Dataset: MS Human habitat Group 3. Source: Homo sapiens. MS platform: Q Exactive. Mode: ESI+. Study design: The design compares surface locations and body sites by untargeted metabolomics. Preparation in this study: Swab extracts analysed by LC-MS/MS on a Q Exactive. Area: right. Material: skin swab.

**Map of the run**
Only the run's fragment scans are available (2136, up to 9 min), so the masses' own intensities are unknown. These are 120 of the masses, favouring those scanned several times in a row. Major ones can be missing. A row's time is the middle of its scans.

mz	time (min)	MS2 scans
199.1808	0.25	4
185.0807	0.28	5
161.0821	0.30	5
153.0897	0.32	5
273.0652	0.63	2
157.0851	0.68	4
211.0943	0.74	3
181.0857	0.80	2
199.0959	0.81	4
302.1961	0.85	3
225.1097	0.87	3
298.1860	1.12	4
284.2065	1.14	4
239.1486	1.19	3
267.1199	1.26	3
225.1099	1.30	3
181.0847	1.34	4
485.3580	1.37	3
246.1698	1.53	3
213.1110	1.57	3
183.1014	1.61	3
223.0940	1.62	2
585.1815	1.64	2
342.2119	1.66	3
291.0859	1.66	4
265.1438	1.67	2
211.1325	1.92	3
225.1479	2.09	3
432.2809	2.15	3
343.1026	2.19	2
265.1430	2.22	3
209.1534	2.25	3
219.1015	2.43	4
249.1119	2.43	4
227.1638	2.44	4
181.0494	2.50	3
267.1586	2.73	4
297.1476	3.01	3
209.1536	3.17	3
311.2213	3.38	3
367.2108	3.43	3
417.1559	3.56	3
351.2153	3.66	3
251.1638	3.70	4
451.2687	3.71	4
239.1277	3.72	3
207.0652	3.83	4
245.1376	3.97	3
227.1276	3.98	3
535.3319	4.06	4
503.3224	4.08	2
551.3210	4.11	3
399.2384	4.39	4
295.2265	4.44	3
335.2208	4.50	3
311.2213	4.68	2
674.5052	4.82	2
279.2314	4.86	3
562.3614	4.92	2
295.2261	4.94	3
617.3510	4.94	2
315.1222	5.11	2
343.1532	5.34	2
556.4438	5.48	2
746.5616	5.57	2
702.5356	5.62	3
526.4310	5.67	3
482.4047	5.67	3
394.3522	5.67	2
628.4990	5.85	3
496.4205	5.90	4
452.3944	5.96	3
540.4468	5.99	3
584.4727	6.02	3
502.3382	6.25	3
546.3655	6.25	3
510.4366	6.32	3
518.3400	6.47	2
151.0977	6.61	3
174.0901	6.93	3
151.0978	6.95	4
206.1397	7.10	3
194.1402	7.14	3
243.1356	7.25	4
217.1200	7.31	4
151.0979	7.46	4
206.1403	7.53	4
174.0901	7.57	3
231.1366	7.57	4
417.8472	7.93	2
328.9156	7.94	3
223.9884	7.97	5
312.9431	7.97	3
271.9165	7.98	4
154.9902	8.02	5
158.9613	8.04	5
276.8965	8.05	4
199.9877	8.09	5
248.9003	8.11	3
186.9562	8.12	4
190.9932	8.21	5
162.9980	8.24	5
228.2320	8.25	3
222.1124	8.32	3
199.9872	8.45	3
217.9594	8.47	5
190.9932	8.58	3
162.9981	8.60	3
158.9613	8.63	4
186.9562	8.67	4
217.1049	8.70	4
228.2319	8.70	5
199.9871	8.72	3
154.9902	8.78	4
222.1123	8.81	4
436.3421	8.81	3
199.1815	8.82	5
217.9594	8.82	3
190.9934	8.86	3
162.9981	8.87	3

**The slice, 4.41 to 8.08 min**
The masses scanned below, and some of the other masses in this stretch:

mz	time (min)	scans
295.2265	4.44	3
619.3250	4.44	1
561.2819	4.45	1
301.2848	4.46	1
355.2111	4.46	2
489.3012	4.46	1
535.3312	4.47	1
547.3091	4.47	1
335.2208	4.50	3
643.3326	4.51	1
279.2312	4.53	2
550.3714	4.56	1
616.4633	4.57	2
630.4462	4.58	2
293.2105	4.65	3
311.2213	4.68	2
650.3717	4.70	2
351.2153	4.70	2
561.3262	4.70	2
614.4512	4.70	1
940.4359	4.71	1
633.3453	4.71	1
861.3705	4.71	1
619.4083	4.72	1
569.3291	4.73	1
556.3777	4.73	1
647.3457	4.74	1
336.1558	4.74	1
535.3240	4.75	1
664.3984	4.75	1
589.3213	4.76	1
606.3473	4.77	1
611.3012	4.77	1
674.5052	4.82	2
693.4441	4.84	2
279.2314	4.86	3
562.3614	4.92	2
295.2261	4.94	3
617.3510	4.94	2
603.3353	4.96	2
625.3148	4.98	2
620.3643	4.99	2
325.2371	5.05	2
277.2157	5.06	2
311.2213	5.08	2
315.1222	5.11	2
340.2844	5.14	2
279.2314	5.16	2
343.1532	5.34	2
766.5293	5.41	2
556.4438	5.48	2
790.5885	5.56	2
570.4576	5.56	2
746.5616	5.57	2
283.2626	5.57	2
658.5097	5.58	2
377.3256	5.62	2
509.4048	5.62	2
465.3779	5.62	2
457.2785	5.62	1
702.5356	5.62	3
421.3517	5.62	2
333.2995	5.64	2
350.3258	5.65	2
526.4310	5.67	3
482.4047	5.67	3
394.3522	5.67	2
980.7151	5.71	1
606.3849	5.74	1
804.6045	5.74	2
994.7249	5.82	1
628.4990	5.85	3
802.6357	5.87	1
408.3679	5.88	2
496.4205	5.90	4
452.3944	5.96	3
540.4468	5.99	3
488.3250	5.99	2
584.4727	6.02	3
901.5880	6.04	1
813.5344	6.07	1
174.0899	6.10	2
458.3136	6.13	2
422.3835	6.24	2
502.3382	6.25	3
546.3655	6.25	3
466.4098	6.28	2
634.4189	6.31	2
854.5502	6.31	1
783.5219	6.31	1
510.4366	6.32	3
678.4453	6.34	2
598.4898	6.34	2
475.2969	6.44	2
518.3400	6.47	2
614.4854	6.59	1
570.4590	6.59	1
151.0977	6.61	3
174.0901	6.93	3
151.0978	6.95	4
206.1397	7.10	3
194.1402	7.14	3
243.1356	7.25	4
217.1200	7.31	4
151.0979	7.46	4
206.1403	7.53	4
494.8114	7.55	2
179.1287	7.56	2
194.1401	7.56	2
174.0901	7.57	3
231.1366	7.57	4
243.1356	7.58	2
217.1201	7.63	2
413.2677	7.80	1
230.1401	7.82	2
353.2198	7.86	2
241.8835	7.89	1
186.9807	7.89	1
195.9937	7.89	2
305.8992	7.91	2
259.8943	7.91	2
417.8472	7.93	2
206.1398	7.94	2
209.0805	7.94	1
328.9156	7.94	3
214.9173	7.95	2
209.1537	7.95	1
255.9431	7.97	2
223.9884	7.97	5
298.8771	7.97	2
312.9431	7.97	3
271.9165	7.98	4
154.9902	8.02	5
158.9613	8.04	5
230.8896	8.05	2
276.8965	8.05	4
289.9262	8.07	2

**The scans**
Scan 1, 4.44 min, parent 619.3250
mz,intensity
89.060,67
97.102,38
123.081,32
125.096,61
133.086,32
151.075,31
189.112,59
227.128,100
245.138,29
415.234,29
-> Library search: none. Formula candidates: C37H47O8+, score 0.55. The first would be C37H46O8 as [M+H]+. Under C37H47O8+: fragments: 415.234 C21H35O8+, 245.138 C12H21O5+, 227.128 C12H19O4+, 189.112 C9H17O4+, 151.075 C9H11O2+, 125.096 C8H13O+, 123.081 C8H11O+, 97.102 C7H13+.

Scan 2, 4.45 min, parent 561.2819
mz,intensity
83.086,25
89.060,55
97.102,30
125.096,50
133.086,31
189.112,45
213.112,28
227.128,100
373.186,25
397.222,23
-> Best ion formula, uncertain: C27H41N6O5S+. This spectrum alone may not be enough to confirm it.
Peak formulas, by exact mass:
  m/z 397.222 C14H33N6O5S+
  m/z 227.128 C12H19O4+
  m/z 213.112 C11H17O4+
  m/z 189.112 C9H17O4+
  m/z 125.096 C8H13O+
  m/z 97.102 C7H13+
  m/z 83.086 C6H11+

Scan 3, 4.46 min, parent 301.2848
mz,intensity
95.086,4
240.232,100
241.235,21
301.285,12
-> Likely lauramidopropyl dimethylamine oxide, CCCCCCCCCCCC(=O)NCCC[N+](C)(C)[O-] or a close isomer (C17H36N2O2, [M+H]+). Likely class: Fatty Acyls.
Peak formulas, by exact mass:
  m/z 301.285 C17H37N2O2+ precursor
  m/z 240.232 C15H30NO+
  m/z 95.086 C7H11+

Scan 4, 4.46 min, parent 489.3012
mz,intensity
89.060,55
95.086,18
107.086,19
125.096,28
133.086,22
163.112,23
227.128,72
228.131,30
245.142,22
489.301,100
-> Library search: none. No formula scored well. By mass alone: 163.112 C11H15O+, 125.096 C8H13O+, 107.086 C8H11+, 95.086 C7H11+, 89.060 C4H9O2+. Often a marker: 89.060 (polyethylene glycol unit); isomers are possible.

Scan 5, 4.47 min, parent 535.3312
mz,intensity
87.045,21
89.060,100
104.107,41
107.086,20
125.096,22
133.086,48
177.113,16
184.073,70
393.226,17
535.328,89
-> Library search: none. No formula scored well. By mass alone: 125.096 C8H13O+, 107.086 C8H11+, 104.107 C5H14NO+, 89.060 C4H9O2+, 87.045 C4H7O2+. Often a marker: 104.107 (choline), 89.060 (polyethylene glycol unit); isomers are possible.

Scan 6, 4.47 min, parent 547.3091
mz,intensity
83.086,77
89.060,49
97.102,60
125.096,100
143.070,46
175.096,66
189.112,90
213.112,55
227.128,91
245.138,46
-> Best ion formula, uncertain: C27H47O11+.
Peak formulas, by exact mass:
  m/z 245.138 C12H21O5+
  m/z 227.128 C12H19O4+
  m/z 213.112 C11H17O4+
  m/z 189.112 C9H17O4+
  m/z 175.096 C8H15O4+
  m/z 143.070 C7H11O3+
  m/z 125.096 C8H13O+
  m/z 97.102 C7H13+
  m/z 89.060 C4H9O2+
  m/z 83.086 C6H11+

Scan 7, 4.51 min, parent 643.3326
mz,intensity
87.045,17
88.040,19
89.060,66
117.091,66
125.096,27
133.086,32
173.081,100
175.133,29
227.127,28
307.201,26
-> Best ion formula, uncertain: C32H51O13+. Another ion of the same compound would help confirm this.
Peak formulas, by exact mass:
  m/z 227.127 C12H19O4+
  m/z 175.133 C9H19O3+
  m/z 173.081 C8H13O4+
  m/z 125.096 C8H13O+
  m/z 117.091 C6H13O2+
  m/z 89.060 C4H9O2+
  m/z 87.045 C4H7O2+

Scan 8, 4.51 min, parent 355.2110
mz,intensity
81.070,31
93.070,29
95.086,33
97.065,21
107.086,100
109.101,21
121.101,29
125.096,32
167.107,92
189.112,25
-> C19H31O6+; most likely C19H30O6 as [M+H]+. No structure assigned.
Peak formulas, by exact mass:
  m/z 189.112 C9H17O4+
  m/z 167.107 C10H15O2+
  m/z 125.096 C8H13O+
  m/z 121.101 C9H13+
  m/z 109.101 C8H13+
  m/z 107.086 C8H11+
  m/z 97.065 C6H9O+
  m/z 95.086 C7H11+
  m/z 93.070 C7H9+
  m/z 81.070 C6H9+

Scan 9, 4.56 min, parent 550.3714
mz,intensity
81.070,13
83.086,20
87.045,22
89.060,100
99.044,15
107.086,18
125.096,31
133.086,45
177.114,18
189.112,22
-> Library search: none. Formula candidates: C31H52NO7+, score 0.27. By mass alone: 125.096 C8H13O+, 107.086 C8H11+, 99.044 C5H7O2+, 89.060 C4H9O2+, 87.045 C4H7O2+, 83.086 C6H11+, 81.070 C6H9+. Often a marker: 89.060 (polyethylene glycol unit); isomers are possible.

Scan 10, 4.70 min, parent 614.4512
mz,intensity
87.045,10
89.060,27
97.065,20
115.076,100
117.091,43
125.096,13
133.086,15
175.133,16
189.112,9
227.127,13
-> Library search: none. No formula scored well. By mass alone: 125.096 C8H13O+, 117.091 C6H13O2+, 115.076 C6H11O2+, 97.065 C6H9O+, 89.060 C4H9O2+, 87.045 C4H7O2+. Often a marker: 89.060 (polyethylene glycol unit); isomers are possible.

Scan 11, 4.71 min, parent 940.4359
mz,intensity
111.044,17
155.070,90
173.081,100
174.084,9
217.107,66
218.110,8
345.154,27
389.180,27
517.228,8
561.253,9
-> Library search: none. No formula scored well. By mass alone: 155.070 C8H11O3+, 111.044 C6H7O2+.

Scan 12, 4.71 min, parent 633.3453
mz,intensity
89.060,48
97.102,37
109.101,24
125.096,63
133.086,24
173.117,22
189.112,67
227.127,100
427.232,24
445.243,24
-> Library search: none. Formula candidates: C31H53O13+, score 0.56; C35H53O8S+, score 0.09. Under C31H53O13+: fragments: 445.243 C22H37O9+, 427.232 C22H35O8+, 227.127 C12H19O4+, 189.112 C9H17O4+, 173.117 C9H17O3+, 125.096 C8H13O+, 109.101 C8H13+, 97.102 C7H13+, 89.060 C4H9O2+.

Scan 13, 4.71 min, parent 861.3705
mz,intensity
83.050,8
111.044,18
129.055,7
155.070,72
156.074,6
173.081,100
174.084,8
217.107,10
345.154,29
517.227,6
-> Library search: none. No formula scored well. By mass alone: 155.070 C8H11O3+, 129.055 C6H9O3+, 111.044 C6H7O2+, 83.050 C5H7O+.

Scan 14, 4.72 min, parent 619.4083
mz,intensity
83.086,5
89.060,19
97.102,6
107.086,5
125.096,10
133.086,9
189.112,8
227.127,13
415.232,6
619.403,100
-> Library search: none. No formula scored well. By mass alone: 125.096 C8H13O+, 107.086 C8H11+, 97.102 C7H13+, 89.060 C4H9O2+, 83.086 C6H11+. Often a marker: 89.060 (polyethylene glycol unit); isomers are possible.

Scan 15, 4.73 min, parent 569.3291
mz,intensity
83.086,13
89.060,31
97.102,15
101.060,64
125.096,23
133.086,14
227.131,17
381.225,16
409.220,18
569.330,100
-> C28H50NaO10+; most likely C28H50O10 as [M+Na]+. No structure assigned. Another ion of the same compound would help confirm this.
Peak formulas, by exact mass:
  m/z 569.330 C28H50NaO10+ precursor
  m/z 409.220 C20H34NaO7+
  m/z 381.225 C19H34NaO6+
  m/z 125.096 C8H13O+
  m/z 101.060 C5H9O2+
  m/z 97.102 C7H13+
  m/z 89.060 C4H9O2+
  m/z 83.086 C6H11+

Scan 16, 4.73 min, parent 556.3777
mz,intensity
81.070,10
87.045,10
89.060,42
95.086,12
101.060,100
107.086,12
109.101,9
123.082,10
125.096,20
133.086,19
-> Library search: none. No formula scored well. By mass alone: 125.096 C8H13O+, 109.101 C8H13+, 107.086 C8H11+, 101.060 C5H9O2+, 95.086 C7H11+, 89.060 C4H9O2+, 87.045 C4H7O2+, 81.070 C6H9+. Often a marker: 89.060 (polyethylene glycol unit); isomers are possible.

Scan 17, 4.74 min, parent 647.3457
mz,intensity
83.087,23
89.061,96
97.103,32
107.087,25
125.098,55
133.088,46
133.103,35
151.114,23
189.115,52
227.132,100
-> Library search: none. No formula scored well.

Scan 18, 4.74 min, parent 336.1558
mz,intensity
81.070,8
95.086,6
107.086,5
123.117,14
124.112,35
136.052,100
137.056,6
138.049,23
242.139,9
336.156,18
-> Best ion formula, uncertain: C16H22N3O5+. This spectrum alone may not be enough to confirm it.
Peak formulas, by exact mass:
  m/z 336.156 C16H22N3O5+ precursor
  m/z 242.139 C12H20NO4+
  m/z 136.052 C8H8O2+•
  m/z 124.112 C8H14N+
  m/z 123.117 C9H15+
  m/z 107.086 C8H11+
  m/z 95.086 C7H11+
  m/z 81.070 C6H9+

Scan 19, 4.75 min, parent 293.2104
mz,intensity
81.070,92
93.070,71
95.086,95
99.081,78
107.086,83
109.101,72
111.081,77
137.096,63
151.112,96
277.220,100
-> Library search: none. No formula scored well. By mass alone: 151.112 C10H15O+, 137.096 C9H13O+, 111.081 C7H11O+, 109.101 C8H13+, 107.086 C8H11+, 99.081 C6H11O+, 95.086 C7H11+, 93.070 C7H9+, 81.070 C6H9+.

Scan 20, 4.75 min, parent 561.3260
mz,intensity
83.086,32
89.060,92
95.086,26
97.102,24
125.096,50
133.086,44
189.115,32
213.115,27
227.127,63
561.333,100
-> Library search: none. No formula scored well. By mass alone: 125.096 C8H13O+, 97.102 C7H13+, 95.086 C7H11+, 89.060 C4H9O2+, 83.086 C6H11+. Often a marker: 89.060 (polyethylene glycol unit); isomers are possible.

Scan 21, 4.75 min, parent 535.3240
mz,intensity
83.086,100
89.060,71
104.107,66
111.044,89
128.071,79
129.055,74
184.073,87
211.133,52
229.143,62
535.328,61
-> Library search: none. No formula scored well. By mass alone: 129.055 C6H9O3+, 128.071 C6H10NO2+, 111.044 C6H7O2+, 104.107 C5H14NO+, 89.060 C4H9O2+, 83.086 C6H11+. Often a marker: 104.107 (choline), 89.060 (polyethylene glycol unit); isomers are possible.

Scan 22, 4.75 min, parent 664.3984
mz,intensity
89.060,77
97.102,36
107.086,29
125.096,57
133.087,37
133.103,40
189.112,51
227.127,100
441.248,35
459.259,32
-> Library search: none. No formula scored well. By mass alone: 125.096 C8H13O+, 107.086 C8H11+, 97.102 C7H13+, 89.060 C4H9O2+. Often a marker: 89.060 (polyethylene glycol unit); isomers are possible.

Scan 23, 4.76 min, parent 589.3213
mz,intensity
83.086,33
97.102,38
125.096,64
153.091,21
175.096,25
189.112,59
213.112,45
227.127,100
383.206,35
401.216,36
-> Best ion formula, uncertain: C29H49O12+.
Peak formulas, by exact mass:
  m/z 401.216 C20H33O8+
  m/z 383.206 C20H31O7+
  m/z 227.127 C12H19O4+
  m/z 213.112 C11H17O4+
  m/z 189.112 C9H17O4+
  m/z 175.096 C8H15O4+
  m/z 153.091 C9H13O2+
  m/z 125.096 C8H13O+
  m/z 97.102 C7H13+
  m/z 83.086 C6H11+

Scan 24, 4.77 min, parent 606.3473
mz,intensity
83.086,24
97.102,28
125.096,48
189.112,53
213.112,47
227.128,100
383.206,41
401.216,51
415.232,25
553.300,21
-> Best ion formula, uncertain: C29H52NO12+.
Peak formulas, by exact mass:
  m/z 553.300 C29H45O10+
  m/z 415.232 C21H35O8+
  m/z 401.216 C20H33O8+
  m/z 383.206 C20H31O7+
  m/z 227.128 C12H19O4+
  m/z 213.112 C11H17O4+
  m/z 189.112 C9H17O4+
  m/z 125.096 C8H13O+
  m/z 97.102 C7H13+
  m/z 83.086 C6H11+

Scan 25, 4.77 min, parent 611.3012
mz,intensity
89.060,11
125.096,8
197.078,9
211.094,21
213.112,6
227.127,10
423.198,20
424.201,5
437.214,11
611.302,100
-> Best ion formula, uncertain: C29H48NaO12+.
Peak formulas, by exact mass:
  m/z 611.302 C29H48NaO12+ precursor
  m/z 437.214 C21H34NaO8+
  m/z 423.198 C20H32NaO8+
  m/z 227.127 C12H19O4+
  m/z 213.112 C11H17O4+
  m/z 211.094 C9H16NaO4+
  m/z 197.078 C8H14NaO4+
  m/z 125.096 C8H13O+
  m/z 89.060 C4H9O2+

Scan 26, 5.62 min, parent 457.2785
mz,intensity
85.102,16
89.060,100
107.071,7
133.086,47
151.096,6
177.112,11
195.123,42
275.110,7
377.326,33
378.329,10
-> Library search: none. Formula candidates: C24H41O8+, score 0.52. Under C24H41O8+: assigned product ions: 195.123 C8H19O5+, 177.112 C8H17O4+, 151.096 C6H15O4+, 107.071 C4H11O3+, 89.060 C4H9O2+, 85.102 C6H13+.

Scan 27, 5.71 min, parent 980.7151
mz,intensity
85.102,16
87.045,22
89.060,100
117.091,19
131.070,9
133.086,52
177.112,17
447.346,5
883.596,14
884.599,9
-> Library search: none. No formula scored well. By mass alone: 131.070 C6H11O3+, 117.091 C6H13O2+, 89.060 C4H9O2+, 87.045 C4H7O2+, 85.102 C6H13+. Often a marker: 89.060 (polyethylene glycol unit); isomers are possible.

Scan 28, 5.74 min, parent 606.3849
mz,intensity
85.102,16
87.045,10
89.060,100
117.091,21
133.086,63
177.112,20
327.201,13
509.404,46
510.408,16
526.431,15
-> C27H60NO11S+; most likely C27H56O11S as [M+NH4]+. No structure assigned. Likely class: Organic sulfuric acids and derivatives.
Ranked candidates for C27H56O11S [M+NH4]+:
  CCCCCCCCCCCCCOCCOCCOCCOCCOCCOCCOCCOS(=O)(=O)O, p=47%
  something else, p=53%
Peak formulas, by exact mass:
  m/z 509.404 C27H57O8+
  m/z 327.201 C14H31O8+
  m/z 177.112 C8H17O4+
  m/z 117.091 C6H13O2+
  m/z 89.060 C4H9O2+
  m/z 87.045 C4H7O2+
  m/z 85.102 C6H13+

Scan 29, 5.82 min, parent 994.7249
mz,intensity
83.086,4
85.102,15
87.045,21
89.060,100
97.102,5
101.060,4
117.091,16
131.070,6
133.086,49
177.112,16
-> C49H104NO18+; most likely C49H100O18 as [M+NH4]+. No structure assigned.
Ranked candidates for C49H100O18 [M+NH4]+:
  CCCCCCCCCCCCCCCOCCOCCOCCOCCOCCOCCOCCOCCOCCOCCOCCOCCOCCOCCOCCOCCOCCO, p=44%
  something else, p=56%
Peak formulas, by exact mass:
  m/z 177.112 C8H17O4+
  m/z 131.070 C6H11O3+
  m/z 117.091 C6H13O2+
  m/z 101.060 C5H9O2+
  m/z 97.102 C7H13+
  m/z 89.060 C4H9O2+
  m/z 87.045 C4H7O2+
  m/z 85.102 C6H13+
  m/z 83.086 C6H11+

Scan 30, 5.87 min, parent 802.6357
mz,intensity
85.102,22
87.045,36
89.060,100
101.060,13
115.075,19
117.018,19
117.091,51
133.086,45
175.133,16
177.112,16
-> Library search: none. No formula scored well. By mass alone: 117.091 C6H13O2+, 117.018 C4H5O4+, 115.075 C6H11O2+, 101.060 C5H9O2+, 89.060 C4H9O2+, 87.045 C4H7O2+, 85.102 C6H13+. Often a marker: 89.060 (polyethylene glycol unit); isomers are possible.

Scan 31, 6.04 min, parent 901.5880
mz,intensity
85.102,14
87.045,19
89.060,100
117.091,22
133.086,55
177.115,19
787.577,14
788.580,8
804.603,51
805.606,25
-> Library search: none. No formula scored well. By mass alone: 117.091 C6H13O2+, 89.060 C4H9O2+, 87.045 C4H7O2+, 85.102 C6H13+. Often a marker: 89.060 (polyethylene glycol unit); isomers are possible.

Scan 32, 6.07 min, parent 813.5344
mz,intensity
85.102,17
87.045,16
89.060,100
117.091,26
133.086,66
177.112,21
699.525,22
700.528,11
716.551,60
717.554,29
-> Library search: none. No formula scored well. By mass alone: 117.091 C6H13O2+, 89.060 C4H9O2+, 87.045 C4H7O2+, 85.102 C6H13+. Often a marker: 89.060 (polyethylene glycol unit); isomers are possible.

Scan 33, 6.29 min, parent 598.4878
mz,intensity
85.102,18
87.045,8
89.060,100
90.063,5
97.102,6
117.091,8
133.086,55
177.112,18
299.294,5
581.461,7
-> Tentatively CCCCCCCCCCCCCCCOCCOCCOCCOCCOCCOCCOCCOCCO or a related isomer (C31H64O9, [M+NH4]+). Likely class: Organooxygen compounds.
Peak formulas, by exact mass:
  m/z 581.461 C31H65O9+
  m/z 299.294 C19H39O2+
  m/z 117.091 C6H13O2+
  m/z 97.102 C7H13+
  m/z 87.045 C4H7O2+
  m/z 85.102 C6H13+

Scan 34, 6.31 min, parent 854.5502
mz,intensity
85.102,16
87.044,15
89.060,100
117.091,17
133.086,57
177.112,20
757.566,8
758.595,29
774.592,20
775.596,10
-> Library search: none. No formula scored well. By mass alone: 117.091 C6H13O2+, 89.060 C4H9O2+, 87.044 C4H7O2+, 85.102 C6H13+. Often a marker: 89.060 (polyethylene glycol unit); isomers are possible.

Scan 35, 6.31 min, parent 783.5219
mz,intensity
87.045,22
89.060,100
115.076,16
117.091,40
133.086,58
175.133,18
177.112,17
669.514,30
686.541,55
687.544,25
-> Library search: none. No formula scored well. By mass alone: 117.091 C6H13O2+, 115.076 C6H11O2+, 89.060 C4H9O2+, 87.045 C4H7O2+. Often a marker: 89.060 (polyethylene glycol unit); isomers are possible.

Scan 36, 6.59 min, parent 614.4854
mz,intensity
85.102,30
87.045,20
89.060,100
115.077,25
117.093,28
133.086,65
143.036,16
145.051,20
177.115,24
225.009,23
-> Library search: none. No formula scored well. By mass alone: 89.060 C4H9O2+, 85.102 C6H13+. Often a marker: 89.060 (polyethylene glycol unit); isomers are possible.

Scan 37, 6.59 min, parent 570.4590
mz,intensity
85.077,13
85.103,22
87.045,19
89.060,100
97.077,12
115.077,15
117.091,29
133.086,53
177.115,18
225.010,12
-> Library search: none. No formula scored well. By mass alone: 117.091 C6H13O2+, 89.060 C4H9O2+. Often a marker: 89.060 (polyethylene glycol unit); isomers are possible.

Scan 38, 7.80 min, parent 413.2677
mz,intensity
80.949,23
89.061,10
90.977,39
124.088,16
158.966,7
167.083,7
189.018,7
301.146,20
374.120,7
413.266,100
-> Best ion formula, uncertain: C24H38NaO4+. A better scan would help confirm this.

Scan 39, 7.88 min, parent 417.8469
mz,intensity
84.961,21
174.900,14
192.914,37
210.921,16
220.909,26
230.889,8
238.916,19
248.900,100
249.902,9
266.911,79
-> Likely inorganic or metal-containing ion.

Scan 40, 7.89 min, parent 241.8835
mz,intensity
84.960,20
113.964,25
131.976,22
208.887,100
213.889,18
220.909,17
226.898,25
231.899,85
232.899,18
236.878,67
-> Likely inorganic or metal-containing ion.

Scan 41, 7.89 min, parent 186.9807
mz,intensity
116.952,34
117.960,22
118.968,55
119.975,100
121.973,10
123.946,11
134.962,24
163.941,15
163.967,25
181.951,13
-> Likely inorganic or metal-containing ion.

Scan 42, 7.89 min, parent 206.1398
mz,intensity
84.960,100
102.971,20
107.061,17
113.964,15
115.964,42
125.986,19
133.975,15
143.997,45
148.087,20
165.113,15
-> The ion is C10H16N5+. Another ion of the same compound would help confirm this. Much of the strong signal is not assigned to this ion.

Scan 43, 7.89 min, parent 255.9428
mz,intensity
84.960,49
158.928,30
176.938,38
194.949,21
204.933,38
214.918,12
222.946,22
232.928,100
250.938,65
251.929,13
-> Likely inorganic or metal-containing ion.

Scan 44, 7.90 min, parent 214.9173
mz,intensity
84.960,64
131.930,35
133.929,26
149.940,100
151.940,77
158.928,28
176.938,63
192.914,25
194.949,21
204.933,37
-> Likely inorganic or metal-containing ion.

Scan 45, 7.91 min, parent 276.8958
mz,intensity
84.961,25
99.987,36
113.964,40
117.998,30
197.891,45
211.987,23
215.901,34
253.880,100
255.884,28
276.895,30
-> Likely inorganic or metal-containing ion.

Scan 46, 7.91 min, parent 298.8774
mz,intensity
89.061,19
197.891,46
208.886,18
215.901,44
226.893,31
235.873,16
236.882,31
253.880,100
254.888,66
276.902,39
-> Likely inorganic or metal-containing ion.

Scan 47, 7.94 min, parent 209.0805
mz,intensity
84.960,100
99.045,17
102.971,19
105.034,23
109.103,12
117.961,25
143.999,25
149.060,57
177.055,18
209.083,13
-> Best ion formula, uncertain: C11H13O4+. This spectrum alone may not be enough to confirm it. Much of the strong signal is not assigned to this ion.

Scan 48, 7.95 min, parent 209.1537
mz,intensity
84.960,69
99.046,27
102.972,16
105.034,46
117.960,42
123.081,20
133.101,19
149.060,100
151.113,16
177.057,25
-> Best ion formula, uncertain: C13H21O2+. Much of the strong signal is not assigned to this ion.

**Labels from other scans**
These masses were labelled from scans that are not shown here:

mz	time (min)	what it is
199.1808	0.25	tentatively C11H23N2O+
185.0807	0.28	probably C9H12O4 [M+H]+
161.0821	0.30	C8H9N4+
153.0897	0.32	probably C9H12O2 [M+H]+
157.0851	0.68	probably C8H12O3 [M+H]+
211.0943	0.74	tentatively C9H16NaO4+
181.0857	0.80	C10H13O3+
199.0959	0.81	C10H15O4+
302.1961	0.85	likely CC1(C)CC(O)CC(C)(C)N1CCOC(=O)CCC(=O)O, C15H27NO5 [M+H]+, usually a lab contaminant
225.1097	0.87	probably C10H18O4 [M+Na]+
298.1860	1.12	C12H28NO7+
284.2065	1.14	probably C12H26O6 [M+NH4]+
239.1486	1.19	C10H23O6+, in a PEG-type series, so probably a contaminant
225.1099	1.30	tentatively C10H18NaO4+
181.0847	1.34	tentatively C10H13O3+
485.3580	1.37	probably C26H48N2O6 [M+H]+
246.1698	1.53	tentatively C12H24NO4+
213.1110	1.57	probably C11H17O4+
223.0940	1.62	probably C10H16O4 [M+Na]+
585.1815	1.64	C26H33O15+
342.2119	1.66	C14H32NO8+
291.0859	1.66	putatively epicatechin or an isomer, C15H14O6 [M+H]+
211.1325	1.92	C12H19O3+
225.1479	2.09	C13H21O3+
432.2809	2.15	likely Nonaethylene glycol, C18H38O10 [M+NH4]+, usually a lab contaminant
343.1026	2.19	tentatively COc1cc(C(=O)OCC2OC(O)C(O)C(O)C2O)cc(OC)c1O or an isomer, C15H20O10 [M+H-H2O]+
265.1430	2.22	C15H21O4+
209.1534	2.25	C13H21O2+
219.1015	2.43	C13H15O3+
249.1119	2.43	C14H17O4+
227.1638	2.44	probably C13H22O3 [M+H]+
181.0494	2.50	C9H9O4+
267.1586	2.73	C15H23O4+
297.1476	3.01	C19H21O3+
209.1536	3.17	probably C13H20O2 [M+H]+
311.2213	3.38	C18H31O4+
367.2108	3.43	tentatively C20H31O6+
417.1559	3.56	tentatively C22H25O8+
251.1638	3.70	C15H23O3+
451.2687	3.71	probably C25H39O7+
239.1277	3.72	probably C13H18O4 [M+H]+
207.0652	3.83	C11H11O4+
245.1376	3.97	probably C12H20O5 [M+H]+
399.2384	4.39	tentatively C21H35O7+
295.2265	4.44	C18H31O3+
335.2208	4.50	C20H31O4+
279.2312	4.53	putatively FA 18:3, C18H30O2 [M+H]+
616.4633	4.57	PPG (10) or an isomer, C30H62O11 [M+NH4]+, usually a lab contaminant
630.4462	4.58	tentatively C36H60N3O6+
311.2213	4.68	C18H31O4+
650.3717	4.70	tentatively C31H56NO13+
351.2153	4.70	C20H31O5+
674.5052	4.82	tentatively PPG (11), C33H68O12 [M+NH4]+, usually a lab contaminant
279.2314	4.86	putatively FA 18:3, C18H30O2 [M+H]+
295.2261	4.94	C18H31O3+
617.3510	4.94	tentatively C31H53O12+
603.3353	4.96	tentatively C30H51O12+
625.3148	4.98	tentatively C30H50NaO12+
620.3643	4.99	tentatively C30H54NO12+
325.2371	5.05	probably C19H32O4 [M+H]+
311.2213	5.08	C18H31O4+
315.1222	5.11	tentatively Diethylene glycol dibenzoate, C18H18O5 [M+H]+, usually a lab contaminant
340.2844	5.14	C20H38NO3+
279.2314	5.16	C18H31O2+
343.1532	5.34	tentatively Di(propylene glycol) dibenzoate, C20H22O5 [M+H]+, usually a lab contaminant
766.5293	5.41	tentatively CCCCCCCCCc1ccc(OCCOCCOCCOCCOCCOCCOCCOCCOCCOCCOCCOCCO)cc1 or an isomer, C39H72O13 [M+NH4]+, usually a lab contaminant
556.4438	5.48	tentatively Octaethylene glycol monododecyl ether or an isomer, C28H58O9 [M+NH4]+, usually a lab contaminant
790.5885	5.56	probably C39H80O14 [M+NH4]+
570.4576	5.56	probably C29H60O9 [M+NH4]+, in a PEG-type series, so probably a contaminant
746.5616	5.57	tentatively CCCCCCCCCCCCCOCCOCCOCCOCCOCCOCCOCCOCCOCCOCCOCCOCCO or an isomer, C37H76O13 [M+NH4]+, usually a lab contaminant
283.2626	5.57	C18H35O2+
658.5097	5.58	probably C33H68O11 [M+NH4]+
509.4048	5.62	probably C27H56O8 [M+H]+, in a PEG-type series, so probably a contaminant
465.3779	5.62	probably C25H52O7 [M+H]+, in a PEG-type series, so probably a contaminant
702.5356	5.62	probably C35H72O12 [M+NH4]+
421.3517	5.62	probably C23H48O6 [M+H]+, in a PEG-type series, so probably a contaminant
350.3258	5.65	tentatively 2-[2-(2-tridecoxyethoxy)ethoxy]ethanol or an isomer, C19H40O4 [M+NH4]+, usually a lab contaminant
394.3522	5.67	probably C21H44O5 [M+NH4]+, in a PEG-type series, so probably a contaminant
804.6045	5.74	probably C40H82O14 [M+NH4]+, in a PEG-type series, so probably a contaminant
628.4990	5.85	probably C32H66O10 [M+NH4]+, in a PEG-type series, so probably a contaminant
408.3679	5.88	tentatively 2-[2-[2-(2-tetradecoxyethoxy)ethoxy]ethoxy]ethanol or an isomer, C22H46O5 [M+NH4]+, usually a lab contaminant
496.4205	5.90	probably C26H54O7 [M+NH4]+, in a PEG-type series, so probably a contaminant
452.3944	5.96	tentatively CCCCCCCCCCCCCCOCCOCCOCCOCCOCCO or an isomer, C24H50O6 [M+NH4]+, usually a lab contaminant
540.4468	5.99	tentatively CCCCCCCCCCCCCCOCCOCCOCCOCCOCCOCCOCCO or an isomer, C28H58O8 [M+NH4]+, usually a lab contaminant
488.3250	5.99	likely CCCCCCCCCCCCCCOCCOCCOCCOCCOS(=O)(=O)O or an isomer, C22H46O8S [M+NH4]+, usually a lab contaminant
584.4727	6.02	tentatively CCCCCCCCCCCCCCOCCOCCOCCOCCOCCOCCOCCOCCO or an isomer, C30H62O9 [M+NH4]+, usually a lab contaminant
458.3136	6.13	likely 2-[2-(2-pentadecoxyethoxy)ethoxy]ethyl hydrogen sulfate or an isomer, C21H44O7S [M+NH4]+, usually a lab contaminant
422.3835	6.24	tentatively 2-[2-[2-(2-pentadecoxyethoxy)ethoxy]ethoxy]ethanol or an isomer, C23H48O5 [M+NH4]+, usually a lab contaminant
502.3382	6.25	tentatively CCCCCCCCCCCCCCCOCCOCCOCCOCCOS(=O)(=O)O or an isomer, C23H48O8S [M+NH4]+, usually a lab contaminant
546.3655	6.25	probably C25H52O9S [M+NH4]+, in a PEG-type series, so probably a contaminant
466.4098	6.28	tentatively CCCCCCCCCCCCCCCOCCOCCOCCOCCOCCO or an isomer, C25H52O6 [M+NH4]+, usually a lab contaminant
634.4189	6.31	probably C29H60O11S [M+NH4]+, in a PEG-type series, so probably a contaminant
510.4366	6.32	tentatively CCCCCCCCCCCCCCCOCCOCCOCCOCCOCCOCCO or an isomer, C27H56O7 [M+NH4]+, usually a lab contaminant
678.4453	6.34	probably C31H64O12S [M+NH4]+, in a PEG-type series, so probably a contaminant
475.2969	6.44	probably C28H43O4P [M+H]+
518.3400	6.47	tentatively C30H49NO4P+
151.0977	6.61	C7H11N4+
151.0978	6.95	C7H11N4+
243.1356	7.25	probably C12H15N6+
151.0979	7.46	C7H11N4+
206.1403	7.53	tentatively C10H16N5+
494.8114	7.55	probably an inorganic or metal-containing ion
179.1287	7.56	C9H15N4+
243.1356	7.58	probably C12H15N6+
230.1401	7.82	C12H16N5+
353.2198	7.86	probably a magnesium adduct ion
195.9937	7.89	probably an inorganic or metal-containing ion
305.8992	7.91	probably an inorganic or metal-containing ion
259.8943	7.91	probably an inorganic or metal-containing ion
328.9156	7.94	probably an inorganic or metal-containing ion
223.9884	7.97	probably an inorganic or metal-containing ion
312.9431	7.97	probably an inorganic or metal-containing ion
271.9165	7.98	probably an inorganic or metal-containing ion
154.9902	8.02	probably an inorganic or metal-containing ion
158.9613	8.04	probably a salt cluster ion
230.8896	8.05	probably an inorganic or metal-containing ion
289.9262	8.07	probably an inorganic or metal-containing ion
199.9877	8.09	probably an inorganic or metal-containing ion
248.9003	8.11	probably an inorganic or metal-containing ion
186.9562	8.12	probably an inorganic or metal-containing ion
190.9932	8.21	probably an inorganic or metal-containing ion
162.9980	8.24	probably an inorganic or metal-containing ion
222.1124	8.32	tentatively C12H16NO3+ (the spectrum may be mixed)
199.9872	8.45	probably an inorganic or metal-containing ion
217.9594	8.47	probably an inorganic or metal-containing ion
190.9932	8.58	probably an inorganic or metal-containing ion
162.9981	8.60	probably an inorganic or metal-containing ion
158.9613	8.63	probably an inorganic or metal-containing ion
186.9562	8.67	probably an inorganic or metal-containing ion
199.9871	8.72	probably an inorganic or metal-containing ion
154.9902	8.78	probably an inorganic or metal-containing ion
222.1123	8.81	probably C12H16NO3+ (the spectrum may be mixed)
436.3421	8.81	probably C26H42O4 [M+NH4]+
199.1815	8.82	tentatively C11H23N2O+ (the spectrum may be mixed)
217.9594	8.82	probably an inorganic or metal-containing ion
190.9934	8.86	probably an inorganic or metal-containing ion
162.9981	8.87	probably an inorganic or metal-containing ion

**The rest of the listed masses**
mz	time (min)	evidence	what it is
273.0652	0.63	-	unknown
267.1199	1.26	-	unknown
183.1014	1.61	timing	probably [M+H-H2O]+ of the molecule that gives 223.0940 (C10H16O4)
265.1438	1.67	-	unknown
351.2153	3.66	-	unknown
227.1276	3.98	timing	probably [M+H-H2O]+ of the molecule that gives 245.1376 (C12H20O5)
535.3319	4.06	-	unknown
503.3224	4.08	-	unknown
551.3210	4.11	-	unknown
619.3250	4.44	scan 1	unknown
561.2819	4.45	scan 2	tentatively C27H41N6O5S+
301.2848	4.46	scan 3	likely lauramidopropyl dimethylamine oxide or an isomer, C17H36N2O2 [M+H]+, usually a lab contaminant
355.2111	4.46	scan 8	probably C19H30O6 [M+H]+
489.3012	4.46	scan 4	unknown
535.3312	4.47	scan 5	unknown
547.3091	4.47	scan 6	tentatively C27H47O11+
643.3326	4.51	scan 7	tentatively C32H51O13+
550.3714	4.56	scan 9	unknown
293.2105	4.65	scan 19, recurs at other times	unknown (perhaps background, or a peak's tail)
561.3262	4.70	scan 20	unknown
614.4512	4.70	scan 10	unknown
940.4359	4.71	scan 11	unknown
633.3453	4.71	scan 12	unknown
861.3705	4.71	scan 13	unknown
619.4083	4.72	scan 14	unknown
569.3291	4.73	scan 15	probably C28H50O10 [M+Na]+
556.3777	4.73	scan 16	unknown
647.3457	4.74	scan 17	unknown
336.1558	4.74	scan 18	tentatively C16H22N3O5+
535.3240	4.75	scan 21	unknown
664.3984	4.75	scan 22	unknown
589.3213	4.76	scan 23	tentatively C29H49O12+
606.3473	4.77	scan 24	tentatively C29H52NO12+
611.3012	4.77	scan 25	tentatively C29H48NaO12+
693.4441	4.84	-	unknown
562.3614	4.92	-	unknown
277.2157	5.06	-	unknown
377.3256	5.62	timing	probably [M+H]+ of the molecule that gives 394.3522 (C21H44O5), in a PEG-type series, so probably a contaminant
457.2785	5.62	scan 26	unknown
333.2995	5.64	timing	probably [M+H]+ of the molecule that gives 350.3258 (tentatively 2-[2-(2-tridecoxyethoxy)ethoxy]ethanol or an isomer), usually a lab contaminant
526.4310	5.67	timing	probably [M+NH4]+ of the molecule that gives 509.4048 (C27H56O8), in a PEG-type series, so probably a contaminant
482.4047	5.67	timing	probably [M+NH4]+ of the molecule that gives 465.3779 (C25H52O7), in a PEG-type series, so probably a contaminant
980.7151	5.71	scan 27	unknown
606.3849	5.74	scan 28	probably C27H56O11S [M+NH4]+
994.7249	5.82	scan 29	probably C49H100O18 [M+NH4]+, in a PEG-type series, so probably a contaminant
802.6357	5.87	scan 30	unknown
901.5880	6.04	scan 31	unknown
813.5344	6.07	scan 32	unknown
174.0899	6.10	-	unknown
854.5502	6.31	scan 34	unknown
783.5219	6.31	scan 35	unknown
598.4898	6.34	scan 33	tentatively CCCCCCCCCCCCCCCOCCOCCOCCOCCOCCOCCOCCOCCO or an isomer, C31H64O9 [M+NH4]+, usually a lab contaminant
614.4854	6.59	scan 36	unknown
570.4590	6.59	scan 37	unknown
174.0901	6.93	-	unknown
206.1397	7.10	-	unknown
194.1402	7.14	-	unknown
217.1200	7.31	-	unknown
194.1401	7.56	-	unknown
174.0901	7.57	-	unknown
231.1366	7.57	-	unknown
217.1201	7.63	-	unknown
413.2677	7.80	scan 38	tentatively C24H38NaO4+
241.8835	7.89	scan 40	probably an inorganic or metal-containing ion
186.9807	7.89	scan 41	probably an inorganic or metal-containing ion
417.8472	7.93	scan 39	probably an inorganic or metal-containing ion
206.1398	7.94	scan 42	probably C10H16N5+ (the spectrum may be mixed)
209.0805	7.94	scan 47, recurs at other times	tentatively C11H13O4+ (the spectrum may be mixed) (perhaps background, or a peak's tail)
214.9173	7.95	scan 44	probably an inorganic or metal-containing ion
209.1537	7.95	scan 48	tentatively C13H21O2+ (the spectrum may be mixed)
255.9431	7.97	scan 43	probably an inorganic or metal-containing ion
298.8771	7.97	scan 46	probably an inorganic or metal-containing ion
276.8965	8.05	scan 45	probably an inorganic or metal-containing ion
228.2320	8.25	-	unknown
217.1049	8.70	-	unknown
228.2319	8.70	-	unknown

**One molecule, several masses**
- At 1.62 min, 2 masses probably come from one molecule, C10H16O4: 223.0940 [M+Na]+ and 183.1014 [M+H-H2O]+.
- At 3.97 min, 2 masses probably come from one molecule, C12H20O5: 245.1376 [M+H]+ and 227.1276 [M+H-H2O]+.
- At 5.62 min, 2 masses probably come from one molecule, C27H56O8, in a PEG-type series, so probably a contaminant: 509.4048 [M+H]+ and 526.4310 [M+NH4]+.
- At 5.62 min, 2 masses probably come from one molecule, C25H52O7, in a PEG-type series, so probably a contaminant: 465.3779 [M+H]+ and 482.4047 [M+NH4]+.
- At 5.65 min, 2 masses probably come from one molecule, tentatively 2-[2-(2-tridecoxyethoxy)ethoxy]ethanol or an isomer (C19H40O4), usually a lab contaminant: 350.3258 [M+NH4]+ and 333.2995 [M+H]+.
- At 5.67 min, 2 masses probably come from one molecule, C21H44O5, in a PEG-type series, so probably a contaminant: 394.3522 [M+NH4]+ and 377.3256 [M+H]+.